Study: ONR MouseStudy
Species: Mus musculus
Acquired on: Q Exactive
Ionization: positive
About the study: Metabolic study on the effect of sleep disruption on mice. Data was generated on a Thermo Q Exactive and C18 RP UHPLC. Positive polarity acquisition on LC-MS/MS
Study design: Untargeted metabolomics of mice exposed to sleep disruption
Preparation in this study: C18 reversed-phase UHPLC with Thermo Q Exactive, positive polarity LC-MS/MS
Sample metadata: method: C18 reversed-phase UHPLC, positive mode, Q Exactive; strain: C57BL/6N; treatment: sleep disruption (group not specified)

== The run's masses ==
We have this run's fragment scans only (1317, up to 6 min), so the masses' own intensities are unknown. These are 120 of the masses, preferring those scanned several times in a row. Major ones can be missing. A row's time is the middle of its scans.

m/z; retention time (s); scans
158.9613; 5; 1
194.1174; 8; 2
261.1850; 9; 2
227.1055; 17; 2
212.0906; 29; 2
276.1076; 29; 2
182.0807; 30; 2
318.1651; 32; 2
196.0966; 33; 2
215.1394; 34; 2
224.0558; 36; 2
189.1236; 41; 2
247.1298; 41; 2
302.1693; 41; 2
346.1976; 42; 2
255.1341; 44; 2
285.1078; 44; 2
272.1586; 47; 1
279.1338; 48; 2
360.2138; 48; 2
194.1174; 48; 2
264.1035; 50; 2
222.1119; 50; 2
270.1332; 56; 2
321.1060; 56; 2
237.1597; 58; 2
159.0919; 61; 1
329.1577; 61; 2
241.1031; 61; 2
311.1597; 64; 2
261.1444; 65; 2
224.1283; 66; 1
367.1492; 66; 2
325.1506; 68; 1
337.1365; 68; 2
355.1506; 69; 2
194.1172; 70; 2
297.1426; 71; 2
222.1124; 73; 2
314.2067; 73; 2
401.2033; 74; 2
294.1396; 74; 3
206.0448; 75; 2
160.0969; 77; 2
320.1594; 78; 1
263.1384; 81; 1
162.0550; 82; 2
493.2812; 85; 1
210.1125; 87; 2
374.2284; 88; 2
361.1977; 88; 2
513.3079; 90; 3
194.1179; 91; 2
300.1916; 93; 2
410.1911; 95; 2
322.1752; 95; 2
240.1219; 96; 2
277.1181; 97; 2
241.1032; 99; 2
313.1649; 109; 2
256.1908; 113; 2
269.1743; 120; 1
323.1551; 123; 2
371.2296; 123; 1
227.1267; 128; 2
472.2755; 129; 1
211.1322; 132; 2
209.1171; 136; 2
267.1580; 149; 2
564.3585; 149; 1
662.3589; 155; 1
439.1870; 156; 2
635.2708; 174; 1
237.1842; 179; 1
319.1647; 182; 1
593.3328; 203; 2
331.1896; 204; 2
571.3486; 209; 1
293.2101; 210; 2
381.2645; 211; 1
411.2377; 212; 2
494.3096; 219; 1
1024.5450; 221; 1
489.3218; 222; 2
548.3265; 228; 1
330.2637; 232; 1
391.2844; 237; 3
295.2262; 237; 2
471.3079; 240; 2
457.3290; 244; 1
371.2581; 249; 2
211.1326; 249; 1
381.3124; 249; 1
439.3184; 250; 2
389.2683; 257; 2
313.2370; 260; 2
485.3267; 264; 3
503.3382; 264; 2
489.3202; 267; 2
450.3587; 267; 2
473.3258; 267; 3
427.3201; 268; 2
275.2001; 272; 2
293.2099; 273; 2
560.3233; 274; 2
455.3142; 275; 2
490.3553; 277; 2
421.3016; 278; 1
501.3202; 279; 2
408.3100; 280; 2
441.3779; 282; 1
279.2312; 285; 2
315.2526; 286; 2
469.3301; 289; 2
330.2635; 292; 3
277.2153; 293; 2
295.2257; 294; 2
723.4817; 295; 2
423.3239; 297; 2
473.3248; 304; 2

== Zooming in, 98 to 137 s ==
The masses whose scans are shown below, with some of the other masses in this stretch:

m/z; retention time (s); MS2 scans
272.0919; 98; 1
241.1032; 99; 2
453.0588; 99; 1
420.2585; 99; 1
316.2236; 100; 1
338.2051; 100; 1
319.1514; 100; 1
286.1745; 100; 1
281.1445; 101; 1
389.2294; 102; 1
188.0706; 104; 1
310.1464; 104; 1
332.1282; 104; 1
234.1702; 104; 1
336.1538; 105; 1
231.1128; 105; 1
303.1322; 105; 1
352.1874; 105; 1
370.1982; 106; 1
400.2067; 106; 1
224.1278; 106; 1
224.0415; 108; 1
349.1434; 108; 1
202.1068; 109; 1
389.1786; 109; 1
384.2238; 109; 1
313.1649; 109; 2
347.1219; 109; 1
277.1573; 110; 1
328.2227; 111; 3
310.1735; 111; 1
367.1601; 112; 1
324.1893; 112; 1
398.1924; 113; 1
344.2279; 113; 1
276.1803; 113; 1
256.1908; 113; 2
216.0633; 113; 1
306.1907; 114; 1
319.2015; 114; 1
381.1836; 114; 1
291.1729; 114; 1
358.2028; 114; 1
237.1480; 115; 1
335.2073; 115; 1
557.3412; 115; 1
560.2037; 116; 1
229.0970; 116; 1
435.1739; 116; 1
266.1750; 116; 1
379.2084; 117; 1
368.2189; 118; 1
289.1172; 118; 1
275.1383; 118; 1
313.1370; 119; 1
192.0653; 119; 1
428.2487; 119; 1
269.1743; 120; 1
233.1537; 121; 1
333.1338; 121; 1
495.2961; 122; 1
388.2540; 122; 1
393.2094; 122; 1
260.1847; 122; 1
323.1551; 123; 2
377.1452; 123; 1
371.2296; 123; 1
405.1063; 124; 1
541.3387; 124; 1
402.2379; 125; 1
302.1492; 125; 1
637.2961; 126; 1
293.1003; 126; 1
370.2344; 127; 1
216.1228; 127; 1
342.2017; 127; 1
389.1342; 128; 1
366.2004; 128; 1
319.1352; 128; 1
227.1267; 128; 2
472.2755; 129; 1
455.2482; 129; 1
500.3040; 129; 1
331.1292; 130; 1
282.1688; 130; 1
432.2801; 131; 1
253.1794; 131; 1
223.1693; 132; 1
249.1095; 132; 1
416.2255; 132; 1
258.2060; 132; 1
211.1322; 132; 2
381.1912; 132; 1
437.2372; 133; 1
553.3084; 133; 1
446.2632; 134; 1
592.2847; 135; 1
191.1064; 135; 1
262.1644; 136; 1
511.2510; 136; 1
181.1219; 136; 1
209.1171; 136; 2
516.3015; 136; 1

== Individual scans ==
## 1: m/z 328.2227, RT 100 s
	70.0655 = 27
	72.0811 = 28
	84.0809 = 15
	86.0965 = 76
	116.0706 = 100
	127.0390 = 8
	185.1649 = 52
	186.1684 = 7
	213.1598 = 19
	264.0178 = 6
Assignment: Assigned ions: 185.1649 C10H21N2O+, 116.0706 C5H10NO2+, 86.0965 C5H12N+. Ion C16H30N3O4+, likely [M+H]+ of C16H29N3O4; structure open.
Chance of each structure for C16H29N3O4 [M+H]+: Ile-Val-Pro, CCC(C)C(N)C(=O)NC(C(=O)N1CCCC1C(=O)O)C(C)C: 0.10; Val-Ile-Pro, CCC(C)C(NC(=O)C(N)C(C)C)C(=O)N1CCCC1C(=O)O: 0.08; Leu-Val-Pro, CC(C)CC(N)C(=O)NC(C(=O)N1CCCC1C(=O)O)C(C)C: 0.06; Val-Leu-Pro, CC(C)CC(NC(=O)C(N)C(C)C)C(=O)N1CCCC1C(=O)O: 0.04; other: 0.72

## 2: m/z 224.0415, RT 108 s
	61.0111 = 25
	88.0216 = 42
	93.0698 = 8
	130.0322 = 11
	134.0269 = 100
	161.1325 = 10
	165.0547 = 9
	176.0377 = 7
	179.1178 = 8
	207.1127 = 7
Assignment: Assigned ions: 134.0269 C4H8NO2S+, 88.0216 C3H6NS+, 61.0111 C2H5S+. Ion C7H14NO3S2+, likely [M+H]+ of C7H13NO3S2; structure open. Class: Carboxylic acids and derivatives.
Chance of each structure for C7H13NO3S2 [M+H]+: 2-acetamido-3-(methylsulfanylmethylsulfanyl)propanoic acid, CSCSCC(NC(C)=O)C(=O)O: 0.40; 2-acetamido-4-(methyldisulfanyl)butanoic acid, CSSCCC(NC(C)=O)C(=O)O: 0.04; other: 0.56

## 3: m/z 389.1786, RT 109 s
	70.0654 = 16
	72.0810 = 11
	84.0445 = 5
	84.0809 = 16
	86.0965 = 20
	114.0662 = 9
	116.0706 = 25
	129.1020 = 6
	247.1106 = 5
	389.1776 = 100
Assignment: By mass alone: 116.0706 C5H10NO2+, 86.0965 C5H12N+, 84.0809 C5H10N+, 72.0810 C4H10N+, 70.0654 C4H8N+. Possible markers: 86.0965 (leucine or isoleucine immonium), 84.0809 (lysine or pipecolate immonium), 70.0654 (proline immonium). Formula: undetermined. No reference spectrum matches.

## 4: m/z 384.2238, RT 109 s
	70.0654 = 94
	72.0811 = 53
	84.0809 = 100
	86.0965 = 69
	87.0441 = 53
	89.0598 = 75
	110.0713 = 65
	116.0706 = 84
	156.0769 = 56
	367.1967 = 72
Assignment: Precursor loses NH3 to 367.1967. Best ion formula, uncertain: C16H34NO9+.

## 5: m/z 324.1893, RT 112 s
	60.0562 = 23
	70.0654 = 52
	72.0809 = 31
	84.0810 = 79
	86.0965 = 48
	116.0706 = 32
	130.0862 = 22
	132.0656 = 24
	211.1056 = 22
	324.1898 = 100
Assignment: Ion C14H27N3NaO4+, likely [M+Na]+ of C14H27N3O4; structure open. Another ion of the same compound would help confirm this.

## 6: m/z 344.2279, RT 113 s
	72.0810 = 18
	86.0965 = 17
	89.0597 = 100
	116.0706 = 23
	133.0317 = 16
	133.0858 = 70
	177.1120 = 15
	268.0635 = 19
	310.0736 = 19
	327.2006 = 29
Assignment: Peaks explained: 133.0858 C6H13O3+, 89.0597 C4H9O2+. Ion formula C14H34NO8+; adduct and structure open. Class: Organooxygen compounds.

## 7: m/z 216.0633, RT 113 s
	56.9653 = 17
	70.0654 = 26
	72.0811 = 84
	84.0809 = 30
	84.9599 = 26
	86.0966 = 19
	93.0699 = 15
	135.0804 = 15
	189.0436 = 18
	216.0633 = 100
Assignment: Best ion formula, uncertain: C10H11NNaO3+. Another ion of the same compound would help confirm this.

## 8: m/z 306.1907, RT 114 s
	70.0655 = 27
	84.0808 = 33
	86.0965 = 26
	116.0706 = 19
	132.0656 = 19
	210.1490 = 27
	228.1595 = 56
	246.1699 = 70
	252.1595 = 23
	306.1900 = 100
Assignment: Fragment formulas: 246.1699 C12H24NO4+, 228.1595 C12H22NO3+, 210.1490 C12H20NO2+, 86.0965 C5H12N+, 84.0808 C5H10N+, 70.0655 C4H8N+. Ion C14H28NO6+, likely [M+H]+ of C14H27NO6; structure open.

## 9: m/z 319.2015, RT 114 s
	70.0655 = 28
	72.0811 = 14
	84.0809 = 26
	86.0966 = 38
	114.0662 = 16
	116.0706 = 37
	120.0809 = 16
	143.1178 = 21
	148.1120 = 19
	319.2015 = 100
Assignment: By mass alone: 148.1120 C10H14N+, 116.0706 C5H10NO2+, 86.0966 C5H12N+, 84.0809 C5H10N+, 70.0655 C4H8N+. Possible markers: 86.0966 (leucine or isoleucine immonium), 84.0809 (lysine or pipecolate immonium), 70.0655 (proline immonium). Tentative formulas, best first: C18H27N2O3+ 0.23. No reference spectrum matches.

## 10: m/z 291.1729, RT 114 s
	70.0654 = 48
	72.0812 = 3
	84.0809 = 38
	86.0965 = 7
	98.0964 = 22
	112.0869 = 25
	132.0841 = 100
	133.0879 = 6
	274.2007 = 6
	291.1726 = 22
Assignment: Assigned product ions: 132.0841 C6H14NS+, 84.0809 C5H10N+, 70.0654 C4H8N+. Ion C13H27N2O3S+, likely [M+H]+ of C13H26N2O3S; structure open. Class: Carboxylic acids and derivatives.

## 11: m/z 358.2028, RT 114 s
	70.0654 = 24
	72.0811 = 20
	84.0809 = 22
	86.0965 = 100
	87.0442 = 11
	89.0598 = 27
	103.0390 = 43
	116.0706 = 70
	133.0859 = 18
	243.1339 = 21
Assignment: Best ion formula, uncertain: C21H28NO4+. The call may need more than this one scan.

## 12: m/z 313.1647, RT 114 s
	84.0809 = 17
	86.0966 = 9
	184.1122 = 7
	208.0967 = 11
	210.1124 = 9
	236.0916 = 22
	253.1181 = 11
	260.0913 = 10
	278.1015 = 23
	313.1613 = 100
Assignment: By mass alone: 86.0966 C5H12N+, 84.0809 C5H10N+. Possible markers: 86.0966 (leucine or isoleucine immonium), 84.0809 (lysine or pipecolate immonium). Formula: undetermined. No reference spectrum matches.

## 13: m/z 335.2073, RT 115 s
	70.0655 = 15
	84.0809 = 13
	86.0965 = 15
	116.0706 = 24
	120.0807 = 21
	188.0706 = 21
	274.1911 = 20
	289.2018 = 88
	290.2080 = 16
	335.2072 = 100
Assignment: Precursor loses CH2O2 to 289.2018. Best ion formula, uncertain: C17H27N4O3+. This scan alone may not settle the call.

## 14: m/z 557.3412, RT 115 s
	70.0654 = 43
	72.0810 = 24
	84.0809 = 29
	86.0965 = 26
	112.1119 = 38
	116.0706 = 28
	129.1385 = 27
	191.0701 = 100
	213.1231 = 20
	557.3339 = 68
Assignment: By mass alone: 129.1385 C7H17N2+, 116.0706 C5H10NO2+, 112.1119 C7H14N+, 84.0809 C5H10N+, 70.0654 C4H8N+. Possible markers: 84.0809 (lysine or pipecolate immonium), 70.0654 (proline immonium). Formula: undetermined. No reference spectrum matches.

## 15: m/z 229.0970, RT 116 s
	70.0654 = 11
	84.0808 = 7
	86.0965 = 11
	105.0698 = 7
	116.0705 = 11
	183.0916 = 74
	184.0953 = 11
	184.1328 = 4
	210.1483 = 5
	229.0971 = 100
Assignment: Peaks explained: 183.0916 C12H11N2+, 70.0654 C4H8N+. Best ion formula, uncertain: C13H13N2O2+.
Chance of each structure for C13H12N2O2 [M+H]+: CC1=NC(C(=O)O)Cc2c1[nH]c1ccccc21: 0.32; other: 0.68

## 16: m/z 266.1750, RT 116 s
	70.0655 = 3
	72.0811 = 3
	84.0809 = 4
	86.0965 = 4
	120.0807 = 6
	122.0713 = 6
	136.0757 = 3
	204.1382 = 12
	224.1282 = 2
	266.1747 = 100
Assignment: Fragments: 204.1382 C13H18NO+, 120.0807 C8H10N+, 84.0809 C5H10N+. Ion formula C15H24NO3+; adduct and structure open.

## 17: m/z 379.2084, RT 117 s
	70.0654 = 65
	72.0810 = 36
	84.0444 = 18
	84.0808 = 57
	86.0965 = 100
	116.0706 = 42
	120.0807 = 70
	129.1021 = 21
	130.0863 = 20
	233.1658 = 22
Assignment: By mass alone: 120.0807 C8H10N+, 116.0706 C5H10NO2+, 86.0965 C5H12N+, 84.0808 C5H10N+, 70.0654 C4H8N+. Possible markers: 120.0807 (phenylalanine immonium), 86.0965 (leucine or isoleucine immonium), 84.0808 (lysine or pipecolate immonium). Formula: undetermined. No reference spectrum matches.

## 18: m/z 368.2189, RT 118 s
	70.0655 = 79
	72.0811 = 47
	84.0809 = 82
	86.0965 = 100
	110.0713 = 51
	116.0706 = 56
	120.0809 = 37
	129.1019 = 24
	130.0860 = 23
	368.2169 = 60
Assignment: Best ion formula, uncertain: C18H30N3O5+. Another ion of the same compound would help confirm this.

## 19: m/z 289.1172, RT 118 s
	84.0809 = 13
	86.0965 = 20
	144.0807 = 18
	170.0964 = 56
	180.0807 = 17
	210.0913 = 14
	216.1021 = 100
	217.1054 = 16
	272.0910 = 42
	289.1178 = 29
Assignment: Fragments: 216.1021 C13H14NO2+, 170.0964 C12H12N+. Ion C15H17N2O4+, likely [M+H]+ of C15H16N2O4; structure open. Class: Harmala alkaloids.
Chance of each structure for C15H16N2O4 [M+H]+: O=C(O)CCC1NC(C(=O)O)Cc2c1[nH]c1ccccc21: 0.50; O=C(O)CCC1(C(=O)O)NCCc2c1[nH]c1ccccc21: 0.05; other: 0.45

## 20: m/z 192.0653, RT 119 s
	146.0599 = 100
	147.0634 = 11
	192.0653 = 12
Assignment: Precursor loses CH2O2 to 146.0599. [M+H]+ of C10H9NO3; best candidate, uncertain: 5-hydroxyindole-3-acetic acid, O=C(O)Cc1c[nH]c2ccc(O)cc12.
Chance of each structure for C10H9NO3 [M+H]+: 5-hydroxyindole-3-acetic acid, O=C(O)Cc1c[nH]c2ccc(O)cc12: 0.52; (2-oxo-2,3-dihydro-1H-indol-3-yl)acetic acid, O=C(O)CC1C(O)=Nc2ccccc21: 0.04; other: 0.44

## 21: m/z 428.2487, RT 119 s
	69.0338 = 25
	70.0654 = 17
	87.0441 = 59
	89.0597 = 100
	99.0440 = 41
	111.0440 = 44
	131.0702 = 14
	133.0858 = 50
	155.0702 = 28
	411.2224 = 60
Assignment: Assigned ions: 411.2224 C18H35O10+, 133.0858 C6H13O3+, 111.0440 C6H7O2+, 99.0440 C5H7O2+, 89.0597 C4H9O2+, 87.0441 C4H7O2+. Ion C18H38NO10+, likely [M+NH4]+ of C18H34O10; structure open.

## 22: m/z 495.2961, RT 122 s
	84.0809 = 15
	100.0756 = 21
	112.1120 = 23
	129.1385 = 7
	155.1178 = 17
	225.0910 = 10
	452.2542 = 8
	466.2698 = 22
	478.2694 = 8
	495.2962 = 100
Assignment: Fragment formulas: 466.2698 C27H36N3O4+, 112.1120 C7H14N+. Ion C28H39N4O4+, likely [M+H]+ of C28H38N4O4; structure open. Class: Macrolactams.
Chance of each structure for C28H38N4O4 [M+H]+: O=C1CC2NCCCNCCCCN(CCCN1)C(=O)CCc1ccc(O)c(c1)Oc1ccc2cc1 (in silico): 0.18; other: 0.82

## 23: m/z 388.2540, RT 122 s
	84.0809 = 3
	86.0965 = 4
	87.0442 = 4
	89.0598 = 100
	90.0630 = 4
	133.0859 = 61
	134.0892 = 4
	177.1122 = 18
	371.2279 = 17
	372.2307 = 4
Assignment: Precursor loses NH3 to 371.2279. [M+NH4]+ of C16H34O9, probably Octaethylene glycol, OCCOCCOCCOCCOCCOCCOCCOCCO. Class: Organooxygen compounds.
Chance of each structure for C16H34O9 [M+NH4]+: Octaethylene glycol, OCCOCCOCCOCCOCCOCCOCCOCCO: 0.89; other: 0.11

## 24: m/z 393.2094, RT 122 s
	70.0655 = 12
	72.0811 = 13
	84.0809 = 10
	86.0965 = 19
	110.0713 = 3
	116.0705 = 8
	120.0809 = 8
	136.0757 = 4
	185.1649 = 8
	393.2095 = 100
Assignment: Elutes with scan 23, and the two masses fit one molecule, C16H34O9, as [M+NH4]+ there and [M+Na]+ here. Going by this scan only: By mass alone: 116.0705 C5H10NO2+, 86.0965 C5H12N+, 84.0809 C5H10N+, 72.0811 C4H10N+, 70.0655 C4H8N+. Possible markers: 86.0965 (leucine or isoleucine immonium), 84.0809 (lysine or pipecolate immonium), 70.0655 (proline immonium). Formula: undetermined. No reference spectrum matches.

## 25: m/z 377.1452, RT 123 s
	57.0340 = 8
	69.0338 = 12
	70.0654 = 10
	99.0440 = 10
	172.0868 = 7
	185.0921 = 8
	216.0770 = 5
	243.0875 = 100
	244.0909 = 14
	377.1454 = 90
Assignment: Assigned product ions: 216.0770 C11H10N3O2+, 172.0868 C10H10N3+, 99.0440 C5H7O2+, 69.0338 C4H5O+, 57.0340 C3H5O+. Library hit: Riboflavin; C17H20N4O6; [M+H]+; Cc1cc2nc3c(O)nc(=O)nc-3n(CC(O)C(O)C(O)CO)c2cc1C.

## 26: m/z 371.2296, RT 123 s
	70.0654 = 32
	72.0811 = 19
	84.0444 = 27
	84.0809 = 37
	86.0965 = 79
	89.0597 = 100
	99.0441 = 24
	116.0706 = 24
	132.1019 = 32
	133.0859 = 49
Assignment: By mass alone: 132.1019 C6H14NO2+, 89.0597 C4H9O2+, 86.0965 C5H12N+, 84.0809 C5H10N+, 70.0654 C4H8N+. Possible markers: 89.0597 (polyethylene glycol unit), 86.0965 (leucine or isoleucine immonium), 84.0809 (lysine or pipecolate immonium). Tentative formulas, best first: C17H31N4O5+ 0.08. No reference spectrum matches.

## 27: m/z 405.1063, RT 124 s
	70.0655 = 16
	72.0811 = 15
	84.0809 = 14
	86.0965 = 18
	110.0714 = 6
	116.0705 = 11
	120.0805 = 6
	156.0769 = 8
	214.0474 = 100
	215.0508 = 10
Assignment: Appears at about the same time as scan 20, and the two masses fit one molecule, C10H9NO3, as [M+H]+ there and [2M+Na]+ here. The ion is then C20H18N2NaO6+.

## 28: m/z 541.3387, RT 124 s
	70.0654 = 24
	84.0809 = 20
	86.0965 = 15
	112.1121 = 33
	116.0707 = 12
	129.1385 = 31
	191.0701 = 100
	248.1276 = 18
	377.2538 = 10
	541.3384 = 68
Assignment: Ion C30H45N4O5+, likely [M+H]+ of C30H44N4O5; structure open.

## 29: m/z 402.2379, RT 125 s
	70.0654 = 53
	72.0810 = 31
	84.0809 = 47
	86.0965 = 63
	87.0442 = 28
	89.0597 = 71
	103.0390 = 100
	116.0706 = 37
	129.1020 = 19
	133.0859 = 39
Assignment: By mass alone: 103.0390 C4H7O3+, 89.0597 C4H9O2+, 86.0965 C5H12N+, 84.0809 C5H10N+, 70.0654 C4H8N+. Possible markers: 89.0597 (polyethylene glycol unit), 86.0965 (leucine or isoleucine immonium), 84.0809 (lysine or pipecolate immonium). Formula: undetermined. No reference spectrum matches.

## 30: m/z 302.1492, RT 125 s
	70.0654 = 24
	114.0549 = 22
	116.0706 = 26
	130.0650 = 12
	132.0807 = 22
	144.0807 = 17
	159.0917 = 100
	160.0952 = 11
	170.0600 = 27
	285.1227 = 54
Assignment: Fragments: 285.1227 C16H17N2O3+, 170.0600 C11H8NO+, 159.0917 C10H11N2+, 144.0807 C10H10N+, 132.0807 C9H10N+. Level 3: C16H19N3O3 | [M+H]+ | trp-pro or isomer | NC(Cc1c[nH]c2ccccc12)C(=O)N1CCCC1C(=O)O

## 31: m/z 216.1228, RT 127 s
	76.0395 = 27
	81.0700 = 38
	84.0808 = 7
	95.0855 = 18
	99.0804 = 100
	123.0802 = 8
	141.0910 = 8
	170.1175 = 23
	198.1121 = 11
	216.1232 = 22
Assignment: Assigned ions: 170.1175 C9H16NO2+, 99.0804 C6H11O+, 81.0700 C6H9+, 76.0395 C2H6NO2+. Ion C10H18NO4+, likely [M+H]+ of C10H17NO4; structure open. Class: Carboxylic acids and derivatives.
Chance of each structure for C10H17NO4 [M+H]+: CC1CCCC(CC(=O)NCC(=O)O)O1 (in silico): 0.15; other: 0.85

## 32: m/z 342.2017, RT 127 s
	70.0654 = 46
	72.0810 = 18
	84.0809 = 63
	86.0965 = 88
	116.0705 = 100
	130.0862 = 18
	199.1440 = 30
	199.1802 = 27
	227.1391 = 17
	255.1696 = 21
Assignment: Fragment formulas: 199.1802 C11H23N2O+, 199.1440 C10H19N2O2+, 116.0705 C5H10NO2+, 86.0965 C5H12N+, 84.0809 C5H10N+, 70.0654 C4H8N+. Ion C16H28N3O5+, likely [M+H]+ of C16H27N3O5; structure open.

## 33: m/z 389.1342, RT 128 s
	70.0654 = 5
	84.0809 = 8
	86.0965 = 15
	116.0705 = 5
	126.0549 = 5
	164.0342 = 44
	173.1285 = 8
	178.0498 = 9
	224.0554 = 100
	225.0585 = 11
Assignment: Assigned product ions: 224.0554 C10H10NO5+, 164.0342 C8H6NO3+. Ion C19H21N2O7+, likely [M+H]+ of C19H20N2O7; structure open. Class: Carboxylic acids and derivatives.

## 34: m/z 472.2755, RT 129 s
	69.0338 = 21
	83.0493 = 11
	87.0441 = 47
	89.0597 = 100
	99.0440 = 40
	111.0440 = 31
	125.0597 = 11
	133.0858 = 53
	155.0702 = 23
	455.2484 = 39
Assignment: Assigned product ions: 133.0858 C6H13O3+, 89.0597 C4H9O2+, 87.0441 C4H7O2+. Ion C20H42NO11+, likely [M+NH4]+ of C20H38O11; structure open.
Chance of each structure for C20H38O11 [M+NH4]+: OCCOCCOCCOCCOC1COC2C(OCCOCCOCCO)COC12 (in silico): 0.12; OCCOCCOCCOCCOC=COC=COCCOCCOCCOCCO (in silico): 0.03; other: 0.85

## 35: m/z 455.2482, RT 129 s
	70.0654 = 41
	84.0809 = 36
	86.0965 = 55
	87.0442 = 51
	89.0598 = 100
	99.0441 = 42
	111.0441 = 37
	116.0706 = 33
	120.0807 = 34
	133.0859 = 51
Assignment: Elutes with scan 34, and together they fit one molecule, C20H38O11, as [M+NH4]+ there and [M+H]+ here. From this scan alone: By mass alone: 99.0441 C5H7O2+, 89.0598 C4H9O2+, 87.0442 C4H7O2+, 86.0965 C5H12N+, 70.0654 C4H8N+. Possible markers: 89.0598 (polyethylene glycol unit), 86.0965 (leucine or isoleucine immonium), 70.0654 (proline immonium). Formula: undetermined. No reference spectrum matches.

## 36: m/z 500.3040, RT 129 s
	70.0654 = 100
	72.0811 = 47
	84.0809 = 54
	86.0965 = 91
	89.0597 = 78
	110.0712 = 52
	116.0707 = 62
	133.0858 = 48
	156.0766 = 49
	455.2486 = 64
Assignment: By mass alone: 116.0707 C5H10NO2+, 89.0597 C4H9O2+, 86.0965 C5H12N+, 84.0809 C5H10N+, 70.0654 C4H8N+. Possible markers: 89.0597 (polyethylene glycol unit), 86.0965 (leucine or isoleucine immonium), 84.0809 (lysine or pipecolate immonium). Formula: undetermined. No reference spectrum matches.

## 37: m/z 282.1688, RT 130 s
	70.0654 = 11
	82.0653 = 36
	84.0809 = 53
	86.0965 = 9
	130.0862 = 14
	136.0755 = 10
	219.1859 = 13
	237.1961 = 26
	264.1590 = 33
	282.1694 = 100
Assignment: Peaks explained: 264.1590 C15H22NO3+, 84.0809 C5H10N+, 82.0653 C5H8N+. Ion formula C15H24NO4+; adduct and structure open.

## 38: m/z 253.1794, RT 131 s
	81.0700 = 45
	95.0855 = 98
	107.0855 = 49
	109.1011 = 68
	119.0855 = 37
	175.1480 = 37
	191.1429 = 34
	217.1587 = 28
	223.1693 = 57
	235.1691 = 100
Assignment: Fragments: 235.1691 C15H23O2+, 223.1693 C14H23O2+, 109.1011 C8H13+, 95.0855 C7H11+. Ion C15H25O3+, likely [M+H]+ of C15H24O3; structure open.

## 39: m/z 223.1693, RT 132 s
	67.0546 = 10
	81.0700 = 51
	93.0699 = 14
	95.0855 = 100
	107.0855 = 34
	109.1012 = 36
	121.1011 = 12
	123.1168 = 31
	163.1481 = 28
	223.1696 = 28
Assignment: Peaks explained: 109.1012 C8H13+, 107.0855 C8H11+, 95.0855 C7H11+, 81.0700 C6H9+. Ion formula C14H23O2+; adduct and structure open.

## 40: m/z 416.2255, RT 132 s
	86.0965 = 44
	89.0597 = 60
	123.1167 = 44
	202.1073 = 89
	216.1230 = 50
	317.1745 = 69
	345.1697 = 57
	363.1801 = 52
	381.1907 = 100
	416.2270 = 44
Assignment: Peaks explained: 381.1907 C20H29O7+, 363.1801 C20H27O6+, 345.1697 C20H25O5+, 317.1745 C19H25O4+, 202.1073 C9H16NO4+, 89.0597 C4H9O2+. Ion formula C20H34NO8+; adduct and structure open.

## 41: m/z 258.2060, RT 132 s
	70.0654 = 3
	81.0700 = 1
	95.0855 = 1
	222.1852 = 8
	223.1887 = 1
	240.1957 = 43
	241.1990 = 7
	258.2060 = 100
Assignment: Assigned product ions: 240.1957 C14H26NO2+, 222.1852 C14H24NO+, 70.0654 C4H8N+. Ion formula C14H28NO3+; adduct and structure open.

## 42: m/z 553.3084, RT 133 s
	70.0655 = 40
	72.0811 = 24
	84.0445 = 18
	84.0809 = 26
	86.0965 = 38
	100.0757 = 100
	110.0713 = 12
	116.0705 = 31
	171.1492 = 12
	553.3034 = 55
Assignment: By mass alone: 116.0705 C5H10NO2+, 100.0757 C5H10NO+, 86.0965 C5H12N+, 84.0809 C5H10N+, 70.0655 C4H8N+. Possible markers: 86.0965 (leucine or isoleucine immonium), 84.0809 (lysine or pipecolate immonium), 70.0655 (proline immonium). Formula: undetermined. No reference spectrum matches.

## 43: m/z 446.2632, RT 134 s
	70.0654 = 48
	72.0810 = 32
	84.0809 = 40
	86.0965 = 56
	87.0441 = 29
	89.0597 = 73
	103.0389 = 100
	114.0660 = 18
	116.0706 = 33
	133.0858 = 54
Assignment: By mass alone: 103.0389 C4H7O3+, 89.0597 C4H9O2+, 86.0965 C5H12N+, 84.0809 C5H10N+, 70.0654 C4H8N+. Possible markers: 89.0597 (polyethylene glycol unit), 86.0965 (leucine or isoleucine immonium), 84.0809 (lysine or pipecolate immonium). Tentative formulas, best first: C24H36N3O5+ 0.44. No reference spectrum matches.

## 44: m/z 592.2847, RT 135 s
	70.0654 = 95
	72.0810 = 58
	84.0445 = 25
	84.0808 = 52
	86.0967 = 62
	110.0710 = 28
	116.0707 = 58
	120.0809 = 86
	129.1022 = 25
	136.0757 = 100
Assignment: By mass alone: 136.0757 C8H10NO+, 120.0809 C8H10N+, 116.0707 C5H10NO2+, 86.0967 C5H12N+, 70.0654 C4H8N+. Possible markers: 136.0757 (tyrosine immonium), 120.0809 (phenylalanine immonium), 86.0967 (leucine or isoleucine immonium). Formula: undetermined. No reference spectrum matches.

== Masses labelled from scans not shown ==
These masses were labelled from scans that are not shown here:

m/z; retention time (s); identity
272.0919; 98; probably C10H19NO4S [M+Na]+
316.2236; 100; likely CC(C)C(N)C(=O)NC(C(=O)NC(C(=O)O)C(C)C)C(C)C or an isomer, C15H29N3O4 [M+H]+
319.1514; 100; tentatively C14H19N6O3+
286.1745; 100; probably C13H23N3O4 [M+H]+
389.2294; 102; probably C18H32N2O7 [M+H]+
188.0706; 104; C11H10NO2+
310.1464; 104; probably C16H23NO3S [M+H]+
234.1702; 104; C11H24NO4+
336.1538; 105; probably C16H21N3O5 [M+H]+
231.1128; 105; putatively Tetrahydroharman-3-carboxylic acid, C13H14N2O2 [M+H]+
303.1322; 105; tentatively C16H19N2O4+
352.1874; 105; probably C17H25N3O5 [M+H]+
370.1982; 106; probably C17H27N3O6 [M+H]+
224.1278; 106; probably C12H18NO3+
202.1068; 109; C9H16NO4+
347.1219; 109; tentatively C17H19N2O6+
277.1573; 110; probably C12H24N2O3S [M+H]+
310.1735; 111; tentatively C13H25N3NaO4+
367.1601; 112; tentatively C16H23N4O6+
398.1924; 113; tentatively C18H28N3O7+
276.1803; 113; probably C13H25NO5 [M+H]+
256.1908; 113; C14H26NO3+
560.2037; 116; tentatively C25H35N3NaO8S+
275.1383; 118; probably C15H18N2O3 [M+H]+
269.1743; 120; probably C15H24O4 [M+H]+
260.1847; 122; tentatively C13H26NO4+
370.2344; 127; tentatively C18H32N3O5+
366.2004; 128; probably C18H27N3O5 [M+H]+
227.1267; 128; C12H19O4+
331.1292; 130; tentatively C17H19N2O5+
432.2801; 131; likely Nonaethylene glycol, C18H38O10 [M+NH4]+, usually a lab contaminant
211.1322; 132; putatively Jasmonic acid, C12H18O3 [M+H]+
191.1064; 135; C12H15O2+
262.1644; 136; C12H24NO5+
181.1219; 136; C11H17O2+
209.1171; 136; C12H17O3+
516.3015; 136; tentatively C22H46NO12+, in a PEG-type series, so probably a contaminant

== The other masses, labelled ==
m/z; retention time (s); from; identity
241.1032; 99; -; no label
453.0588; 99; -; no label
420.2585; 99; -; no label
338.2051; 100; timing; probably [M+Na]+ of the molecule that gives 316.2236 (likely CC(C)C(N)C(=O)NC(C(=O)NC(C(=O)O)C(C)C)C(C)C or an isomer)
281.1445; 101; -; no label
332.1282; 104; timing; probably [M+Na]+ of the molecule that gives 310.1464 (C16H23NO3S)
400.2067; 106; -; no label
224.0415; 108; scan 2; probably C7H13NO3S2 [M+H]+
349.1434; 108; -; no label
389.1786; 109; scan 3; no label
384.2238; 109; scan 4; tentatively C16H34NO9+, in a PEG-type series, so probably a contaminant
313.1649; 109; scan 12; no label
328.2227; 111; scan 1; probably C16H29N3O4 [M+H]+
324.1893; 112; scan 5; probably C14H27N3O4 [M+Na]+
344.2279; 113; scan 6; C14H34NO8+
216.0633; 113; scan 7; tentatively C10H11NNaO3+
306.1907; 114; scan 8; probably C14H27NO6 [M+H]+
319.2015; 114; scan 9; no label
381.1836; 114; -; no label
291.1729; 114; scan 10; probably C13H26N2O3S [M+H]+
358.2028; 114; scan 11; tentatively C21H28NO4+
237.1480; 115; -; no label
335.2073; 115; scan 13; tentatively C17H27N4O3+
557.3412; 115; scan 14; no label
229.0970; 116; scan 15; tentatively C13H13N2O2+
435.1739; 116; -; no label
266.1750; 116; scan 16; C15H24NO3+
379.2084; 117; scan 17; no label
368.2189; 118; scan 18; tentatively C18H30N3O5+
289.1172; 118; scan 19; probably C15H16N2O4 [M+H]+
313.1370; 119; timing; probably [M+2Na-H]+ of the molecule that gives 269.1743 (C15H24O4)
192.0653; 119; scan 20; tentatively 5-hydroxyindole-3-acetic acid, C10H9NO3 [M+H]+
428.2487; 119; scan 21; probably C18H34O10 [M+NH4]+, in a PEG-type series, so probably a contaminant
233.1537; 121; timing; probably [M+H-2H2O]+ of the molecule that gives 269.1743 (C15H24O4)
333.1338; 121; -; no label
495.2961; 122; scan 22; probably C28H38N4O4 [M+H]+
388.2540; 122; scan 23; likely Octaethylene glycol, C16H34O9 [M+NH4]+, usually a lab contaminant
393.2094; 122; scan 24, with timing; probably [M+Na]+ of the molecule that gives 388.2540 (likely Octaethylene glycol), usually a lab contaminant
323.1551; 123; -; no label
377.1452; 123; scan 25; putatively Riboflavin, C17H20N4O6 [M+H]+
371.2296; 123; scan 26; no label
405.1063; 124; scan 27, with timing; probably [2M+Na]+ of the molecule that gives 192.0653 (tentatively 5-hydroxyindole-3-acetic acid)
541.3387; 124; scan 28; probably C30H44N4O5 [M+H]+
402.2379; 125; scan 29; no label
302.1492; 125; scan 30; tentatively trp-pro or an isomer, C16H19N3O3 [M+H]+
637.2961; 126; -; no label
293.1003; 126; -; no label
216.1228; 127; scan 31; probably C10H17NO4 [M+H]+
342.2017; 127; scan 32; probably C16H27N3O5 [M+H]+
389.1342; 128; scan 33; probably C19H20N2O7 [M+H]+
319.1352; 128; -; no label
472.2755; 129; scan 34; probably C20H38O11 [M+NH4]+, in a PEG-type series, so probably a contaminant
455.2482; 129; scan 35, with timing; probably [M+H]+ of the molecule that gives 472.2755 (C20H38O11), in a PEG-type series, so probably a contaminant
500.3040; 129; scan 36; no label
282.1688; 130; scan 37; C15H24NO4+
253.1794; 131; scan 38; probably C15H24O3 [M+H]+
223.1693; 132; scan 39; C14H23O2+
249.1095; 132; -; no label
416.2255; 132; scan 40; C20H34NO8+
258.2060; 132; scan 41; C14H28NO3+
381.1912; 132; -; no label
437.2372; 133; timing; probably [M+Na]+ of the molecule that gives 432.2801 (likely Nonaethylene glycol), usually a lab contaminant
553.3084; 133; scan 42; no label
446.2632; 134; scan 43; no label
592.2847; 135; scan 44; no label
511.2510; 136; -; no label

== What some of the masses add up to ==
- At 100 s, 2 masses probably come from one molecule, likely CC(C)C(N)C(=O)NC(C(=O)NC(C(=O)O)C(C)C)C(C)C or an isomer (C15H29N3O4): 316.2236 [M+H]+ and 338.2051 [M+Na]+.
- At 104 s, 2 masses probably come from one molecule, C16H23NO3S: 310.1464 [M+H]+ and 332.1282 [M+Na]+.
- At 119 s, 2 masses probably come from one molecule, tentatively 5-hydroxyindole-3-acetic acid (C10H9NO3): 192.0653 [M+H]+ and 405.1063 [2M+Na]+.
- At 120 s, 3 masses probably come from one molecule, C15H24O4: 269.1743 [M+H]+, 233.1537 [M+H-2H2O]+ and 313.1370 [M+2Na-H]+.
- At 122 s, 2 masses probably come from one molecule, likely Octaethylene glycol (C16H34O9), usually a lab contaminant: 388.2540 [M+NH4]+ and 393.2094 [M+Na]+.
- At 129 s, 2 masses probably come from one molecule, C20H38O11, in a PEG-type series, so probably a contaminant: 472.2755 [M+NH4]+ and 455.2482 [M+H]+.
- At 131 s, 2 masses probably come from one molecule, likely Nonaethylene glycol (C18H38O10), usually a lab contaminant: 432.2801 [M+NH4]+ and 437.2372 [M+Na]+.